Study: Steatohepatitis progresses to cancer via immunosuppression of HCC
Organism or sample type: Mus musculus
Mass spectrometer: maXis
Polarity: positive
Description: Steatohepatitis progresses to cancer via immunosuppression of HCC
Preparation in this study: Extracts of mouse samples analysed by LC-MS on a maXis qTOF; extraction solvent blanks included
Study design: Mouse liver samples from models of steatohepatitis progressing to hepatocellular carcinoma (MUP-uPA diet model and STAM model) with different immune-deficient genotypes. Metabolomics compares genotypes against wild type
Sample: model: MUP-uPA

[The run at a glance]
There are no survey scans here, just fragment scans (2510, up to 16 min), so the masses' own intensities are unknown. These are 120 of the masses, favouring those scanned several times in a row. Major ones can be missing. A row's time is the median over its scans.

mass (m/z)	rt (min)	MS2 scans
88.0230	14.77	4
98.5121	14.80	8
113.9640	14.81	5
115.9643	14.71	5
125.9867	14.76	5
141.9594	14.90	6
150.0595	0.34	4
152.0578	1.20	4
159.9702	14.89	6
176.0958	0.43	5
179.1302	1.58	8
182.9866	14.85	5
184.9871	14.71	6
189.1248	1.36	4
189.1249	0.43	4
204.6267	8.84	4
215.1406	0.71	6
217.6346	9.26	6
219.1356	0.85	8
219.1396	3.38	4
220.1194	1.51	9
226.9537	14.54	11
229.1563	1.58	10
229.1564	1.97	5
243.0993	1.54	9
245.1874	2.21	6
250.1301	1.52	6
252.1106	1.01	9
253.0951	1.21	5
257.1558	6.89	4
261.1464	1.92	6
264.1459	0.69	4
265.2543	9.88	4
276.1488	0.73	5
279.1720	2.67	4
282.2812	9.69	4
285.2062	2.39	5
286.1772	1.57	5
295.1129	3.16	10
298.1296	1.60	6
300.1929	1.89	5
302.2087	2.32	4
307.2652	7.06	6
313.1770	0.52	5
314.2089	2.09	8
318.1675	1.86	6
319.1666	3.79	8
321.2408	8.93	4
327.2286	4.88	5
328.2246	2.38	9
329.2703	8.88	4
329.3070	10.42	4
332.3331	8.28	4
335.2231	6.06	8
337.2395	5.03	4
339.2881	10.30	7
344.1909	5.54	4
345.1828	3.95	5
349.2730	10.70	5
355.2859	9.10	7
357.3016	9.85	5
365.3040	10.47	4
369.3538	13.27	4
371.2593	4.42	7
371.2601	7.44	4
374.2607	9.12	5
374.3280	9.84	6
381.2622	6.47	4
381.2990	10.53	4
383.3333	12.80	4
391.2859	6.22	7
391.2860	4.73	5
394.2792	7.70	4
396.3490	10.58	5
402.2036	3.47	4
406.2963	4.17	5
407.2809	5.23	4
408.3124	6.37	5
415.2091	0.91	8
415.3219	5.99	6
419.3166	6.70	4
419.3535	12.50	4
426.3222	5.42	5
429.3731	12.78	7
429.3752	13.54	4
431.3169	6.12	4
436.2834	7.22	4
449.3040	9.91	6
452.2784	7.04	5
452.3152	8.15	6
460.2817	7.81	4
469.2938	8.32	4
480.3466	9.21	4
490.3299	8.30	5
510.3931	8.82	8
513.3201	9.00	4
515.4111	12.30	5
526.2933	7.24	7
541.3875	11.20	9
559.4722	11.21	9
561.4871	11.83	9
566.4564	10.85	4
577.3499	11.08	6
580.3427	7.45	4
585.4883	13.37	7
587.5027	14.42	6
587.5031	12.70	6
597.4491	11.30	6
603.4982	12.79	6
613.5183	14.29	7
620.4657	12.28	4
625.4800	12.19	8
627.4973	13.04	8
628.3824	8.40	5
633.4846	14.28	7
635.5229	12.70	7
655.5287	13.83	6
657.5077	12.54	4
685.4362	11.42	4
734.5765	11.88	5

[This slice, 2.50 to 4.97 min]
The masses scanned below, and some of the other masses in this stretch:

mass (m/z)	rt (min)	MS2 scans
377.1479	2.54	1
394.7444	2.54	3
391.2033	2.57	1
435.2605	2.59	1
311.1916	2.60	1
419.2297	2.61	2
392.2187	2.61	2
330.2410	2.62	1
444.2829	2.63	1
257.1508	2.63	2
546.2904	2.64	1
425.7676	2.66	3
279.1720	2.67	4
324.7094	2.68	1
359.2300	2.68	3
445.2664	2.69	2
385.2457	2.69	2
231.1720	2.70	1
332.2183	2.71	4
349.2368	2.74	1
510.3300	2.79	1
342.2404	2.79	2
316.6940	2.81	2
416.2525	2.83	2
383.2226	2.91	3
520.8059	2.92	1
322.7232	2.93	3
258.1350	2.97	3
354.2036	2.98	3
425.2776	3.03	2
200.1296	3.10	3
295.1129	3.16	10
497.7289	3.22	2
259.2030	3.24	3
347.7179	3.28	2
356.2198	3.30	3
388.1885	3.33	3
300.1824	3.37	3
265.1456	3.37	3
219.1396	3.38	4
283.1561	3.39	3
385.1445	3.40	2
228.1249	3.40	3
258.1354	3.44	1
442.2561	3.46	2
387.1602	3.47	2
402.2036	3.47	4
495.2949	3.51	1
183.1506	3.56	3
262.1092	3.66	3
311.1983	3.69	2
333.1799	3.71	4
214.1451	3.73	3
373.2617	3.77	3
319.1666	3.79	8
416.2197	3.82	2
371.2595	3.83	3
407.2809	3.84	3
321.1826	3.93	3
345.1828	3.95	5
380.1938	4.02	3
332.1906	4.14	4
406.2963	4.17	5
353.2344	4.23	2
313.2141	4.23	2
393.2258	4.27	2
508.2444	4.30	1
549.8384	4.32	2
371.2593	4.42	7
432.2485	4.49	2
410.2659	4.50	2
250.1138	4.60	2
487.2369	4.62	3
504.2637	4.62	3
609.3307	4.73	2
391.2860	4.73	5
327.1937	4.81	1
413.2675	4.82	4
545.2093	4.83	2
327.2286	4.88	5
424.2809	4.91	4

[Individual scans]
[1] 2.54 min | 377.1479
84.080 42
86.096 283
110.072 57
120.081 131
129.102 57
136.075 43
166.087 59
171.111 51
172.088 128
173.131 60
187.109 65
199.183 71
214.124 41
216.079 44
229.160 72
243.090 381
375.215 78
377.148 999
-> [M+H]+ of C17H20N4O6; best candidate, uncertain: Riboflavin, Cc1cc2nc3c(=O)[nH]c(=O)nc-3n(CC(O)C(O)C(O)CO)c2cc1C. Likely class: Pteridines and derivatives.
Annotated peaks: 84.080 = C5H10N+; 86.096 = C5H12N+; 110.072 = C5H8N3+; 120.081 = C8H10N+; 129.102 = C6H13N2O+; 136.075 = C8H10NO+; 166.087 = C9H12NO2+; 172.088 = C10H10N3+; 187.109 = C8H15N2O3+ (C9H6N2O3 lost); 214.124 = C14H16NO+ (C3H5N3O5 lost); 377.148 = C17H21N4O6+ precursor
Ranked candidates for C17H20N4O6 [M+H]+: Riboflavin, Cc1cc2nc3c(=O)[nH]c(=O)nc-3n(CC(O)C(O)C(O)CO)c2cc1C 0.58; Cc1ccc2c(nc3c(=O)[nH]c(=O)nc-3n2CC(O)C(O)C(O)CO)c1C 0.03; not listed 0.39

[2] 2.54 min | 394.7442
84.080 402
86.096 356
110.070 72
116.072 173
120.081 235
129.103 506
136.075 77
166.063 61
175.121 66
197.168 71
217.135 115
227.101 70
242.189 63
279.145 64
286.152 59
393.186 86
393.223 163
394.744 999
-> Fragments with one fitting formula: 116.072 C5H10NO2+, 86.096 C5H12N+, 84.080 C5H10N+.

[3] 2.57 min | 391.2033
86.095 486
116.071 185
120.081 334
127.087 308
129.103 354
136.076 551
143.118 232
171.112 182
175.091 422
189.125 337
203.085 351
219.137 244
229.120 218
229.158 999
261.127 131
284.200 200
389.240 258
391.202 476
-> C16H31N4O5S+; most likely C16H30N4O5S as [M+H]+. No structure assigned.
Annotated peaks: 86.095 = C5H12N+; 116.071 = C5H10NO2+; 120.081 = C8H10N+; 127.087 = C6H11N2O+; 129.103 = C6H13N2O+; 136.076 = C8H10NO+; 143.118 = C7H15N2O+; 171.112 = C8H15N2O2+; 175.091 = C7H15N2OS+; 189.125 = C8H17N2O3+; 229.120 = C10H17N2O4+ (C6H14N2OS lost); 284.200 = C14H26N3O3+ (C2H5NO2S lost); 391.202 = C16H31N4O5S+ precursor
Ranked candidates for C16H30N4O5S [M+H]+: CCC(C)C(NC(=O)CNC(=O)C(CCSC)NC(=O)C(C)N)C(=O)O (in silico) 0.06; CCC(C)C(NC(=O)CNC(=O)C(CCSC)NC(=O)CCN)C(=O)O 0.06; not listed 0.88

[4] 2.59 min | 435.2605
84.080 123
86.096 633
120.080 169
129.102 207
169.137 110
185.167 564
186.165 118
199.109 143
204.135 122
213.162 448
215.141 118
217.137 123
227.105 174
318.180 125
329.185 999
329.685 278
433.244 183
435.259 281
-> Best ion formula, uncertain: C22H35N4O5+. This scan alone may not settle the call.
Annotated peaks: 84.080 = C5H10N+; 86.096 = C5H12N+; 120.080 = C8H10N+; 129.102 = C6H13N2O+; 185.167 = C10H21N2O+; 199.109 = C9H15N2O3+; 204.135 = C8H18N3O3+; 213.162 = C11H21N2O2+; 215.141 = C10H19N2O3+; 318.180 = C17H24N3O3+ (C5H11NO2 lost); 435.259 = C22H35N4O5+ precursor

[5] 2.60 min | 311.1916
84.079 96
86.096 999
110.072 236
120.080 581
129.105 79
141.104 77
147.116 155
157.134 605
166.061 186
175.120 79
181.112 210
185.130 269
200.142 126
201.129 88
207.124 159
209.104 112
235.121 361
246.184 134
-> Fragments with one fitting formula: 141.104 C7H13N2O+, 86.096 C5H12N+.

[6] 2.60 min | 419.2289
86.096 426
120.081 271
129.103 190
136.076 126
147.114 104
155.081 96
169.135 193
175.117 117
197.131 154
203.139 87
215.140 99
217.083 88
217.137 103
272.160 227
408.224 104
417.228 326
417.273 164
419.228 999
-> C21H31N4O5+; most likely C21H30N4O5 as [M+H]+. No structure assigned.
Annotated peaks: 86.096 = C5H12N+; 120.081 = C8H10N+; 129.103 = C6H13N2O+; 136.076 = C8H10NO+; 147.114 = C6H15N2O2+; 155.081 = C7H11N2O2+; 169.135 = C9H17N2O+; 197.131 = C10H17N2O2+; 203.139 = C9H19N2O3+; 215.140 = C10H19N2O3+; 217.083 = C8H13N2O5+; 272.160 = C12H22N3O4+ (C9H9NO lost); 419.228 = C21H31N4O5+ precursor
Ranked candidates for C21H30N4O5 [M+H]+: CC(C)C(NC(=O)C1CCCN1C(=O)C(N)Cc1ccccc1)C(=O)NCC(=O)O (in silico) 0.13; not listed 0.87

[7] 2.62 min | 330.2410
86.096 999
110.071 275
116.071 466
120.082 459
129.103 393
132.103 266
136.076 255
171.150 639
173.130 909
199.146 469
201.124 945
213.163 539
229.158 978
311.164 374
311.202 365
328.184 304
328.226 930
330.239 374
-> C16H32N3O4+; most likely C16H31N3O4 as [M+H]+. No structure assigned. This scan alone may not settle the call.
Annotated peaks: 86.096 = C5H12N+; 110.071 = C5H8N3+; 116.071 = C5H10NO2+; 120.082 = C8H10N+; 129.103 = C6H13N2O+; 132.103 = C6H14NO2+ (C10H18N2O2 lost); 136.076 = C8H10NO+; 171.150 = C9H19N2O+ (C7H13NO3 lost); 173.130 = C8H17N2O2+ (C8H15NO2 lost); 199.146 = C10H19N2O2+ (C6H13NO2 lost); 201.124 = C9H17N2O3+ (C7H15NO lost); 213.163 = C11H21N2O2+ (C5H11NO2 lost); 330.239 = C16H32N3O4+ precursor

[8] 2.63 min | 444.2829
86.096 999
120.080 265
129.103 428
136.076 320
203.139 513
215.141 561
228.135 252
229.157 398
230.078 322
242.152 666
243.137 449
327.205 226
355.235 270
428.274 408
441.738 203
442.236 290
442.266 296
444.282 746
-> Best ion formula, uncertain: C20H38N5O6+.
Annotated peaks: 86.096 = C5H12N+; 120.080 = C8H10N+; 129.103 = C6H13N2O+; 136.076 = C8H10NO+; 203.139 = C9H19N2O3+; 215.141 = C10H19N2O3+; 228.135 = C10H18N3O3+; 229.157 = C11H21N2O3+; 230.078 = C8H12N3O5+; 242.152 = C11H20N3O3+; 327.205 = C15H27N4O4+ (C5H11NO2 lost); 355.235 = C17H31N4O4+ (C3H7NO2 lost); 444.282 = C20H38N5O6+ precursor

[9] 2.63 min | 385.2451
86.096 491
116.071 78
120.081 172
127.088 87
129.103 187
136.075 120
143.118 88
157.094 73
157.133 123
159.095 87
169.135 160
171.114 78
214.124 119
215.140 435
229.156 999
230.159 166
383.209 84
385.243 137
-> C18H33N4O5+; most likely C18H32N4O5 as [M+H]+. No structure assigned.
Annotated peaks: 86.096 = C5H12N+; 116.071 = C5H10NO2+; 120.081 = C8H10N+; 127.088 = C6H11N2O+; 129.103 = C6H13N2O+; 143.118 = C7H15N2O+; 157.133 = C8H17N2O+; 169.135 = C9H17N2O+; 171.114 = C8H15N2O2+; 215.140 = C10H19N2O3+ (C8H14N2O2 lost); 229.156 = C11H21N2O3+ (C7H12N2O2 lost); 385.243 = C18H33N4O5+ precursor

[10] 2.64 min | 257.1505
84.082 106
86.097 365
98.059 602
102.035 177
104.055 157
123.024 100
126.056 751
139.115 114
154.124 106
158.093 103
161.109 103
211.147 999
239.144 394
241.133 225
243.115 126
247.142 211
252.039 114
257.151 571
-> C12H21N2O4+; most likely C12H20N2O4 as [M+H]+. No structure assigned. Likely class: Carboxylic acids and derivatives.
Annotated peaks: 84.082 = C5H10N+ (C7H11NO4 lost); 86.097 = C5H12N+ (C7H9NO4 lost); 98.059 = C5H8NO+ (C7H13NO3 lost); 102.035 = C7H4N+; 126.056 = C6H8NO2+ (C6H13NO2 lost); 154.124 = C9H16NO+ (C3H5NO3 lost); 161.109 = C10H13N2+; 257.151 = C12H21N2O4+ precursor

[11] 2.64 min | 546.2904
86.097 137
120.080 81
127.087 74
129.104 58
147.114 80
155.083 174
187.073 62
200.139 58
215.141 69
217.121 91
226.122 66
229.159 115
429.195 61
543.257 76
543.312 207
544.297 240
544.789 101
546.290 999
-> C27H40N5O7+; most likely C27H39N5O7 as [M+H]+. No structure assigned. Likely class: Polypeptides. This scan alone may not settle the call.
Annotated peaks: 86.097 = C5H12N+; 120.080 = C8H10N+; 127.087 = C6H11N2O+; 129.104 = C6H13N2O+; 147.114 = C6H15N2O2+; 155.083 = C7H11N2O2+; 187.073 = C7H11N2O4+; 200.139 = C9H18N3O2+; 215.141 = C10H19N2O3+; 229.159 = C16H21O+; 546.290 = C27H40N5O7+ precursor

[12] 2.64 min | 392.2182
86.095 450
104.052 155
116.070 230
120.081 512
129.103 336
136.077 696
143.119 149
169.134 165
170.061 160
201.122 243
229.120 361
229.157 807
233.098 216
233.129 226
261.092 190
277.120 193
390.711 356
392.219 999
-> C20H30N3O5+; most likely C20H29N3O5 as [M+H]+. No structure assigned. This scan alone may not settle the call.
Annotated peaks: 86.095 = C5H12N+; 116.070 = C5H10NO2+; 120.081 = C8H10N+; 129.103 = C6H13N2O+; 136.077 = C8H10NO+; 143.119 = C7H15N2O+; 169.134 = C9H17N2O+; 170.061 = C11H8NO+; 201.122 = C9H17N2O3+ (C11H13NO2 lost); 229.120 = C10H17N2O4+ (C10H13NO lost); 233.098 = C17H13O+; 233.129 = C13H17N2O2+ (C7H13NO3 lost); 277.120 = C14H17N2O4+ (C6H13NO lost); 392.219 = C20H30N3O5+ precursor
Ranked candidates for C20H29N3O5 [M+H]+: Tyr-Pro-Ile, CCC(C)C(NC(=O)C1CCCN1C(=O)C(N)Cc1ccc(O)cc1)C(=O)O 0.06; Tyr-Pro-Leu, CC(C)CC(NC(=O)C1CCCN1C(=O)C(N)Cc1ccc(O)cc1)C(=O)O 0.05; not listed 0.89

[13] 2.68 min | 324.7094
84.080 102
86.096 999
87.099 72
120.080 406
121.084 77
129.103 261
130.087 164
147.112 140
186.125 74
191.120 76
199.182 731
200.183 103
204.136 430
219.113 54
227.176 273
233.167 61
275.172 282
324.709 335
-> Fragments with one fitting formula: 86.096 C5H12N+, 84.080 C5H10N+.

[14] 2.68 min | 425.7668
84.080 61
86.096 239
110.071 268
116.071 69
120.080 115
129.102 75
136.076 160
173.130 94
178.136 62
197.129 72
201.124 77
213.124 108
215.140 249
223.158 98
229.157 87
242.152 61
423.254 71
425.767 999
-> Fragments with one fitting formula: 116.071 C5H10NO2+, 86.096 C5H12N+, 84.080 C5H10N+.

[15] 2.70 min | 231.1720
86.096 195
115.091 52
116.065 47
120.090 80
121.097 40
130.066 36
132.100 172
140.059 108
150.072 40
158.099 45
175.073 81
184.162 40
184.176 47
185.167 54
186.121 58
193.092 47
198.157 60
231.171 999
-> Best ion formula, uncertain: C11H23N2O3+.

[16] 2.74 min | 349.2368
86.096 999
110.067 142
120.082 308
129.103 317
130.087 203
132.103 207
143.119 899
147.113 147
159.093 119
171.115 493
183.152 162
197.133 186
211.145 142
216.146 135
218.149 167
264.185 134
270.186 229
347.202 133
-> Fragments with one fitting formula: 120.082 C8H10N+, 86.096 C5H12N+.

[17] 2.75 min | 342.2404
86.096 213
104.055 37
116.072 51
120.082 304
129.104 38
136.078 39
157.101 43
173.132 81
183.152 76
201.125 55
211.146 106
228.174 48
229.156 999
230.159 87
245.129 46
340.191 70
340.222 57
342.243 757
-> Likely diprotin A, CCC(C)C(N)C(=O)N1CCCC1C(=O)NC(C(=O)O)C(C)CC or a close isomer (C17H31N3O4, [M+H]+). Likely class: Carboxylic acids and derivatives.
Annotated peaks: 86.096 = C5H12N+; 116.072 = C5H10NO2+; 120.082 = C8H10N+; 157.101 = C12H13+; 173.132 = C13H17+; 201.125 = C9H17N2O3+ (C8H15NO lost); 211.146 = C11H19N2O2+ (C6H13NO2 lost); 229.156 = C11H21N2O3+ (C6H11NO lost); 342.243 = C17H32N3O4+ precursor
Ranked candidates for C17H31N3O4 [M+H]+: diprotin A, CCC(C)C(N)C(=O)N1CCCC1C(=O)NC(C(=O)O)C(C)CC 0.31; Leu-Pro-Ile, CCC(C)C(NC(=O)C1CCCN1C(=O)C(N)CC(C)C)C(=O)O 0.06; Ile-Pro-Leu, CCC(C)C(N)C(=O)N1CCCC1C(=O)NC(CC(C)C)C(=O)O 0.04; Leu-Pro-Leu, CC(C)CC(N)C(=O)N1CCCC1C(=O)NC(CC(C)C)C(=O)O 0.03; not listed 0.56

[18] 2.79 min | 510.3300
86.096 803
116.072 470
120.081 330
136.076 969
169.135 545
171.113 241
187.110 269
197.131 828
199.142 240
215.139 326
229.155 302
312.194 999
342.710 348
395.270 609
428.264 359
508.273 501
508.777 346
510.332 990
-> [M+H]+ of C25H43N5O6; a weak lead is CC(C)C(N)C(=O)NC(C(=O)N1CCCC1C(=O)NC(C(=O)N1CCCC1C(=O)O)C(C)C)C(C)C or something close to it. Likely class: Polypeptides. This scan alone may not settle the call.
Annotated peaks: 86.096 = C5H12N+; 116.072 = C5H10NO2+; 120.081 = C8H10N+; 136.076 = C8H10NO+; 169.135 = C9H17N2O+; 171.113 = C8H15N2O2+; 187.110 = C8H15N2O3+; 197.131 = C10H17N2O2+; 215.139 = C10H19N2O3+; 229.155 = C11H21N2O3+; 312.194 = C15H26N3O4+ (C10H18N2O2 lost); 510.332 = C25H44N5O6+ precursor
Ranked candidates for C25H43N5O6 [M+H]+: CC(C)C(N)C(=O)NC(C(=O)N1CCCC1C(=O)NC(C(=O)N1CCCC1C(=O)O)C(C)C)C(C)C 0.33; CC(C)C(N)C(=O)NC(C(=O)NC(C(=O)N1CCCC1C(=O)N1CCCC1C(=O)O)C(C)C)C(C)C 0.05; not listed 0.62

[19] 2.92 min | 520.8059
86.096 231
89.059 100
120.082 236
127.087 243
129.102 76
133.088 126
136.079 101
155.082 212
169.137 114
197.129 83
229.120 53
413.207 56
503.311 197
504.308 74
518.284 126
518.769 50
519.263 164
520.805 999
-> Fragments with one fitting formula: 120.082 C8H10N+, 89.059 C4H9O2+, 86.096 C5H12N+.

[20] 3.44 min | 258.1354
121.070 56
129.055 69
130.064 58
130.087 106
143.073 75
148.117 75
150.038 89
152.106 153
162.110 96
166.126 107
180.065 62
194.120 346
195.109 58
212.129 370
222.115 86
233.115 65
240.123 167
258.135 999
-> Best ion formula, uncertain: C12H20NO5+.
Annotated peaks: 129.055 = C6H9O3+ (C6H11NO2 lost); 130.064 = C9H8N+; 130.087 = C6H12NO2+ (C6H8O3 lost); 180.065 = C9H10NO3+; 194.120 = C11H16NO2+ (CH2O2 + H2O lost); 212.129 = C11H18NO3+ (CH2O2 lost); 222.115 = C12H16NO3+ (2 H2O lost); 240.123 = C12H18NO4+ (H2O lost); 258.135 = C12H20NO5+ precursor

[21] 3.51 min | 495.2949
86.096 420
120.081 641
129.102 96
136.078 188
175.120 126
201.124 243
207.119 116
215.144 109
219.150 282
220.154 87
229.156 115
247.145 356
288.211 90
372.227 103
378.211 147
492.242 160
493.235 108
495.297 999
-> Best ion formula, uncertain: C23H44KN4O5+. This ion alone may not settle the call.
Annotated peaks: 86.096 = C5H12N+; 120.081 = C8H10N+; 129.102 = C6H13N2O+; 136.078 = C8H10NO+; 175.120 = C6H15N4O2+; 201.124 = C9H17N2O3+; 207.119 = C16H15+; 215.144 = C15H19O+; 229.156 = C11H21N2O3+; 288.211 = C17H31KN+; 372.227 = C16H35KN3O4+ (C7H9NO lost); 495.297 = C23H44KN4O5+ precursor

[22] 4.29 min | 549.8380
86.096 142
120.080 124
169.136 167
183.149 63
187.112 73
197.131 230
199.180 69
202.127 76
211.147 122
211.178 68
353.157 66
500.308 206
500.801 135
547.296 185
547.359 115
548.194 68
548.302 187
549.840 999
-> Fragments with one fitting formula: 86.096 C5H12N+.

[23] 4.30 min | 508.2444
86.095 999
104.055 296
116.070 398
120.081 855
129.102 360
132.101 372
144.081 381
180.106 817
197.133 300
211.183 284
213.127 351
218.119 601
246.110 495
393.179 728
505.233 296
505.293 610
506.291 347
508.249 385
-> Best ion formula, uncertain: C28H34N3O6+. This scan alone may not settle the call.
Annotated peaks: 86.095 = C5H12N+; 116.070 = C5H10NO2+; 120.081 = C8H10N+; 129.102 = C6H13N2O+; 132.101 = C6H14NO2+; 144.081 = C10H10N+; 197.133 = C15H17+; 211.183 = C12H23N2O+; 213.127 = C15H17O+; 218.119 = C13H16NO2+; 246.110 = C9H16N3O5+; 393.179 = C23H25N2O4+ (C5H9NO2 lost); 508.249 = C28H34N3O6+ precursor

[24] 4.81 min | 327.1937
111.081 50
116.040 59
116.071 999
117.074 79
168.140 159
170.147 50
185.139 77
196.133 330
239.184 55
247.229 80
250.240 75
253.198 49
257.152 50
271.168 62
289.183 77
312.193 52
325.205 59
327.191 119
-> Best ion formula, uncertain: C16H27N2O5+. This scan alone may not settle the call.
Annotated peaks: 111.081 = C7H11O+; 116.071 = C5H10NO2+; 168.140 = C10H18NO+ (C6H9NO4 lost); 196.133 = C11H18NO2+ (C5H9NO3 lost); 257.152 = C12H21N2O4+ (C4H6O lost); 271.168 = C13H23N2O4+ (C3H4O lost); 327.191 = C16H27N2O5+ precursor

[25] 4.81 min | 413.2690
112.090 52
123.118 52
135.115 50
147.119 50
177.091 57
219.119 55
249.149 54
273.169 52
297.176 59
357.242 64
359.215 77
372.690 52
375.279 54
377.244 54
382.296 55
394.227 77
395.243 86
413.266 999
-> Best ion formula, uncertain: C24H38NaO4+. This scan alone may not settle the call.

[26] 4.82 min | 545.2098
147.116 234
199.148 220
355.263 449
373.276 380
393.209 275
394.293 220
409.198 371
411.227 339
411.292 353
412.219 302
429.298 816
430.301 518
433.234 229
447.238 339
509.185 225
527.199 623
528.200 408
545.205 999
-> Losses from the precursor: H2O to 527.199.

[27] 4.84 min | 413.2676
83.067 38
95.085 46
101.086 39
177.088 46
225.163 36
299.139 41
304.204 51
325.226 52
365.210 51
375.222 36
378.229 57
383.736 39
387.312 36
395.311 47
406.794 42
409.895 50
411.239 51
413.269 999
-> Best ion formula, uncertain: C24H38NaO4+. This scan alone may not settle the call.

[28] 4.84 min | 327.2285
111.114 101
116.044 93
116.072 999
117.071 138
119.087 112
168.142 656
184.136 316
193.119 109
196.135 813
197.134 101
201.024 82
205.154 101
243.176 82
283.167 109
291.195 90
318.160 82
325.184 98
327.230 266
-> C17H31N2O4+; most likely C17H30N2O4 as [M+H]+. No structure assigned. This scan alone may not settle the call.
Annotated peaks: 116.072 = C5H10NO2+; 117.071 = C9H9+; 119.087 = C9H11+; 193.119 = C7H17N2O4+ (C10H14 lost); 196.135 = C11H18NO2+ (C6H13NO2 lost); 197.134 = C15H17+; 205.154 = C9H21N2O3+ (C8H10O lost); 283.167 = C14H23N2O4+ (C3H8 lost); 327.230 = C17H31N2O4+ precursor

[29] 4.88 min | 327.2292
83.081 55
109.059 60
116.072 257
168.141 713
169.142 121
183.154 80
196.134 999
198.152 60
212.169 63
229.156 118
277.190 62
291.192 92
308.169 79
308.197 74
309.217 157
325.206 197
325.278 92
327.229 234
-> C17H31N2O4+; most likely C17H30N2O4 as [M+H]+. No structure assigned. Likely class: Carboxylic acids and derivatives.
Annotated peaks: 116.072 = C5H10NO2+; 168.141 = C10H18NO+ (C7H13NO3 lost); 196.134 = C11H18NO2+ (C6H13NO2 lost); 229.156 = C11H21N2O3+ (C6H10O lost); 277.190 = C16H25N2O2+; 309.217 = C17H29N2O3+ (H2O lost); 327.229 = C17H31N2O4+ precursor
Ranked candidates for C17H30N2O4 [M+H]+: CCCC1CC(=O)N(C(CC)C(=O)NC(CC(C)C)C(=O)O)C1 (in silico) 0.08; CC(C)CC(NC(=O)C(CC(C)C)N1CCCCC1=O)C(=O)O 0.04; not listed 0.88

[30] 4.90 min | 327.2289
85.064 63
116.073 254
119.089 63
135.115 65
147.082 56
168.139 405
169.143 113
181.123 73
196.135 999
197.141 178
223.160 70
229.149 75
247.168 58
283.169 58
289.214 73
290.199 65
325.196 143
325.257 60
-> C17H31N2O4+; most likely C17H30N2O4 as [M+H]+. No structure assigned. This scan alone may not settle the call.
Annotated peaks: 85.064 = C5H9O+; 116.073 = C5H10NO2+; 147.082 = C10H11O+; 168.139 = C10H18NO+ (C7H13NO3 lost); 181.123 = C11H17O2+ (C6H14N2O2 lost); 196.135 = C11H18NO2+ (C6H13NO2 lost); 247.168 = C11H23N2O4+ (C6H8 lost); 283.169 = C14H23N2O4+ (C3H8 lost); 289.214 = C14H29N2O4+ (C3H2 lost)

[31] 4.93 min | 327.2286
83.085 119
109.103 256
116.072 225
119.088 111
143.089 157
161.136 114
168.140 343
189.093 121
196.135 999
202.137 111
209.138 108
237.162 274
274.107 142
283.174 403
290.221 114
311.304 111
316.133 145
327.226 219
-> C17H31N2O4+; most likely C17H30N2O4 as [M+H]+. No structure assigned. This scan alone may not settle the call.
Annotated peaks: 83.085 = C6H11+; 109.103 = C8H13+; 116.072 = C5H10NO2+; 168.140 = C10H18NO+ (C7H13NO3 lost); 196.135 = C11H18NO2+ (C6H13NO2 lost); 237.162 = C13H21N2O2+ (C4H10O2 lost); 327.226 = C17H31N2O4+ precursor

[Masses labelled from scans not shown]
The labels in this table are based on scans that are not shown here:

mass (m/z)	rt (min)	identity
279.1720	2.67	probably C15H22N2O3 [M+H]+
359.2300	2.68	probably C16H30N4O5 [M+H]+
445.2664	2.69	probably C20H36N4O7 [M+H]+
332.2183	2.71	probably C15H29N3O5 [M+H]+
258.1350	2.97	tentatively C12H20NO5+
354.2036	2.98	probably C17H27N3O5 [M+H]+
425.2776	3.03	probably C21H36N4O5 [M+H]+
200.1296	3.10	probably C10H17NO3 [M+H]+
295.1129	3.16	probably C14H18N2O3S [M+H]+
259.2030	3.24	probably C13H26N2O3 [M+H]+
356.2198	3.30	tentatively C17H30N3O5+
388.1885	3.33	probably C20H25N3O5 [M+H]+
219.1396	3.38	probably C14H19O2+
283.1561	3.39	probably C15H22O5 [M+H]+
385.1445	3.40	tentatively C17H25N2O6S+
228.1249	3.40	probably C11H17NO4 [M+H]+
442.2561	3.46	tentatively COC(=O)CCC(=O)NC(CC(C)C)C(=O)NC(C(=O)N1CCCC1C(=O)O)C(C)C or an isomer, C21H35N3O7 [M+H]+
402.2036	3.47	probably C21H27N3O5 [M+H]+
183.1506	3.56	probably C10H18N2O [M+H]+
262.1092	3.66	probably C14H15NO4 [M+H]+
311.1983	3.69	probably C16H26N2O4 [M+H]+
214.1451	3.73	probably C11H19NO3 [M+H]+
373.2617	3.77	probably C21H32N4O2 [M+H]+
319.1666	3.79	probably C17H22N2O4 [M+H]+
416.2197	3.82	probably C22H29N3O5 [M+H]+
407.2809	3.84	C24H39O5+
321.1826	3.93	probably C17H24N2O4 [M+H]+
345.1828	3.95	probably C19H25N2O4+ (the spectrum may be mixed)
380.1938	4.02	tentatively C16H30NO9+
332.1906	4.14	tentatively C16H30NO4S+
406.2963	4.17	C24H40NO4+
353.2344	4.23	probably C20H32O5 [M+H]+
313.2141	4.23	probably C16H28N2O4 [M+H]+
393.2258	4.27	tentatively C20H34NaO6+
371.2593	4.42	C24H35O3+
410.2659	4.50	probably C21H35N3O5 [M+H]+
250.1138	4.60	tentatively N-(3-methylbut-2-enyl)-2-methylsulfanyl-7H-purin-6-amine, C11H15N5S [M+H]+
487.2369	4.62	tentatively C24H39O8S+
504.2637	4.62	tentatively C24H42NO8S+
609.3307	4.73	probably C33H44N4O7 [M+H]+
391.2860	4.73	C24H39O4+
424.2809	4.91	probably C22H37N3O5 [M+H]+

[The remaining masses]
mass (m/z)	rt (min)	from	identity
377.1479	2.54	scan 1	tentatively Riboflavin, C17H20N4O6 [M+H]+
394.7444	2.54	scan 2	unknown
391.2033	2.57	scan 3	probably C16H30N4O5S [M+H]+
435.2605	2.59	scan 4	tentatively C22H35N4O5+
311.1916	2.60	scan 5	unknown
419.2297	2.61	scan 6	probably C21H30N4O5 [M+H]+
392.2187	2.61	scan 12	probably C20H29N3O5 [M+H]+
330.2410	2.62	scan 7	probably C16H31N3O4 [M+H]+
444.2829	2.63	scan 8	tentatively C20H38N5O6+
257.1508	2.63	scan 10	probably C12H20N2O4 [M+H]+
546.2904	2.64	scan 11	probably C27H39N5O7 [M+H]+
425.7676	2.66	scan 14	unknown
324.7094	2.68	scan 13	unknown
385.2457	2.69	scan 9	probably C18H32N4O5 [M+H]+
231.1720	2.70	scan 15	tentatively C11H23N2O3+
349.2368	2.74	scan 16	unknown
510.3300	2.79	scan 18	tentatively CC(C)C(N)C(=O)NC(C(=O)N1CCCC1C(=O)NC(C(=O)N1CCCC1C(=O)O)C(C)C)C(C)C or an isomer, C25H43N5O6 [M+H]+
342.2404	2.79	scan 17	likely diprotin A or an isomer, C17H31N3O4 [M+H]+
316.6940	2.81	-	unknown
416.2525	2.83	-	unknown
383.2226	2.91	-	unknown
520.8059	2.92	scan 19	unknown
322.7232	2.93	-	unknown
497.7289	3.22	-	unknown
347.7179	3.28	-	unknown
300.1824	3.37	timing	probably [M+NH4]+ of the molecule that gives 283.1561 (C15H22O5)
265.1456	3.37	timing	probably [M+H-H2O]+ of the molecule that gives 283.1561 (C15H22O5)
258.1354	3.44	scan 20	tentatively C12H20NO5+
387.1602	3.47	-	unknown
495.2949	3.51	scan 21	tentatively C23H44KN4O5+
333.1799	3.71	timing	probably [M+Na]+ of the molecule that gives 311.1983 (C16H26N2O4)
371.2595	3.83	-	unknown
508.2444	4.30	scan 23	tentatively C28H34N3O6+
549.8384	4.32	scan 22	unknown
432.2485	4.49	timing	probably [M+Na]+ of the molecule that gives 410.2659 (C21H35N3O5)
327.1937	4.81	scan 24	tentatively C16H27N2O5+
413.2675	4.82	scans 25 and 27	tentatively C24H38NaO4+
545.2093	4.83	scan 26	unknown
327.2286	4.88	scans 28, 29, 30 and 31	probably C17H30N2O4 [M+H]+

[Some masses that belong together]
- At 3.39 min, 3 masses probably come from one molecule, C15H22O5: 283.1561 [M+H]+, 300.1824 [M+NH4]+ and 265.1456 [M+H-H2O]+.
- At 3.69 min, 2 masses probably come from one molecule, C16H26N2O4: 311.1983 [M+H]+ and 333.1799 [M+Na]+.
- At 4.50 min, 2 masses probably come from one molecule, C21H35N3O5: 410.2659 [M+H]+ and 432.2485 [M+Na]+.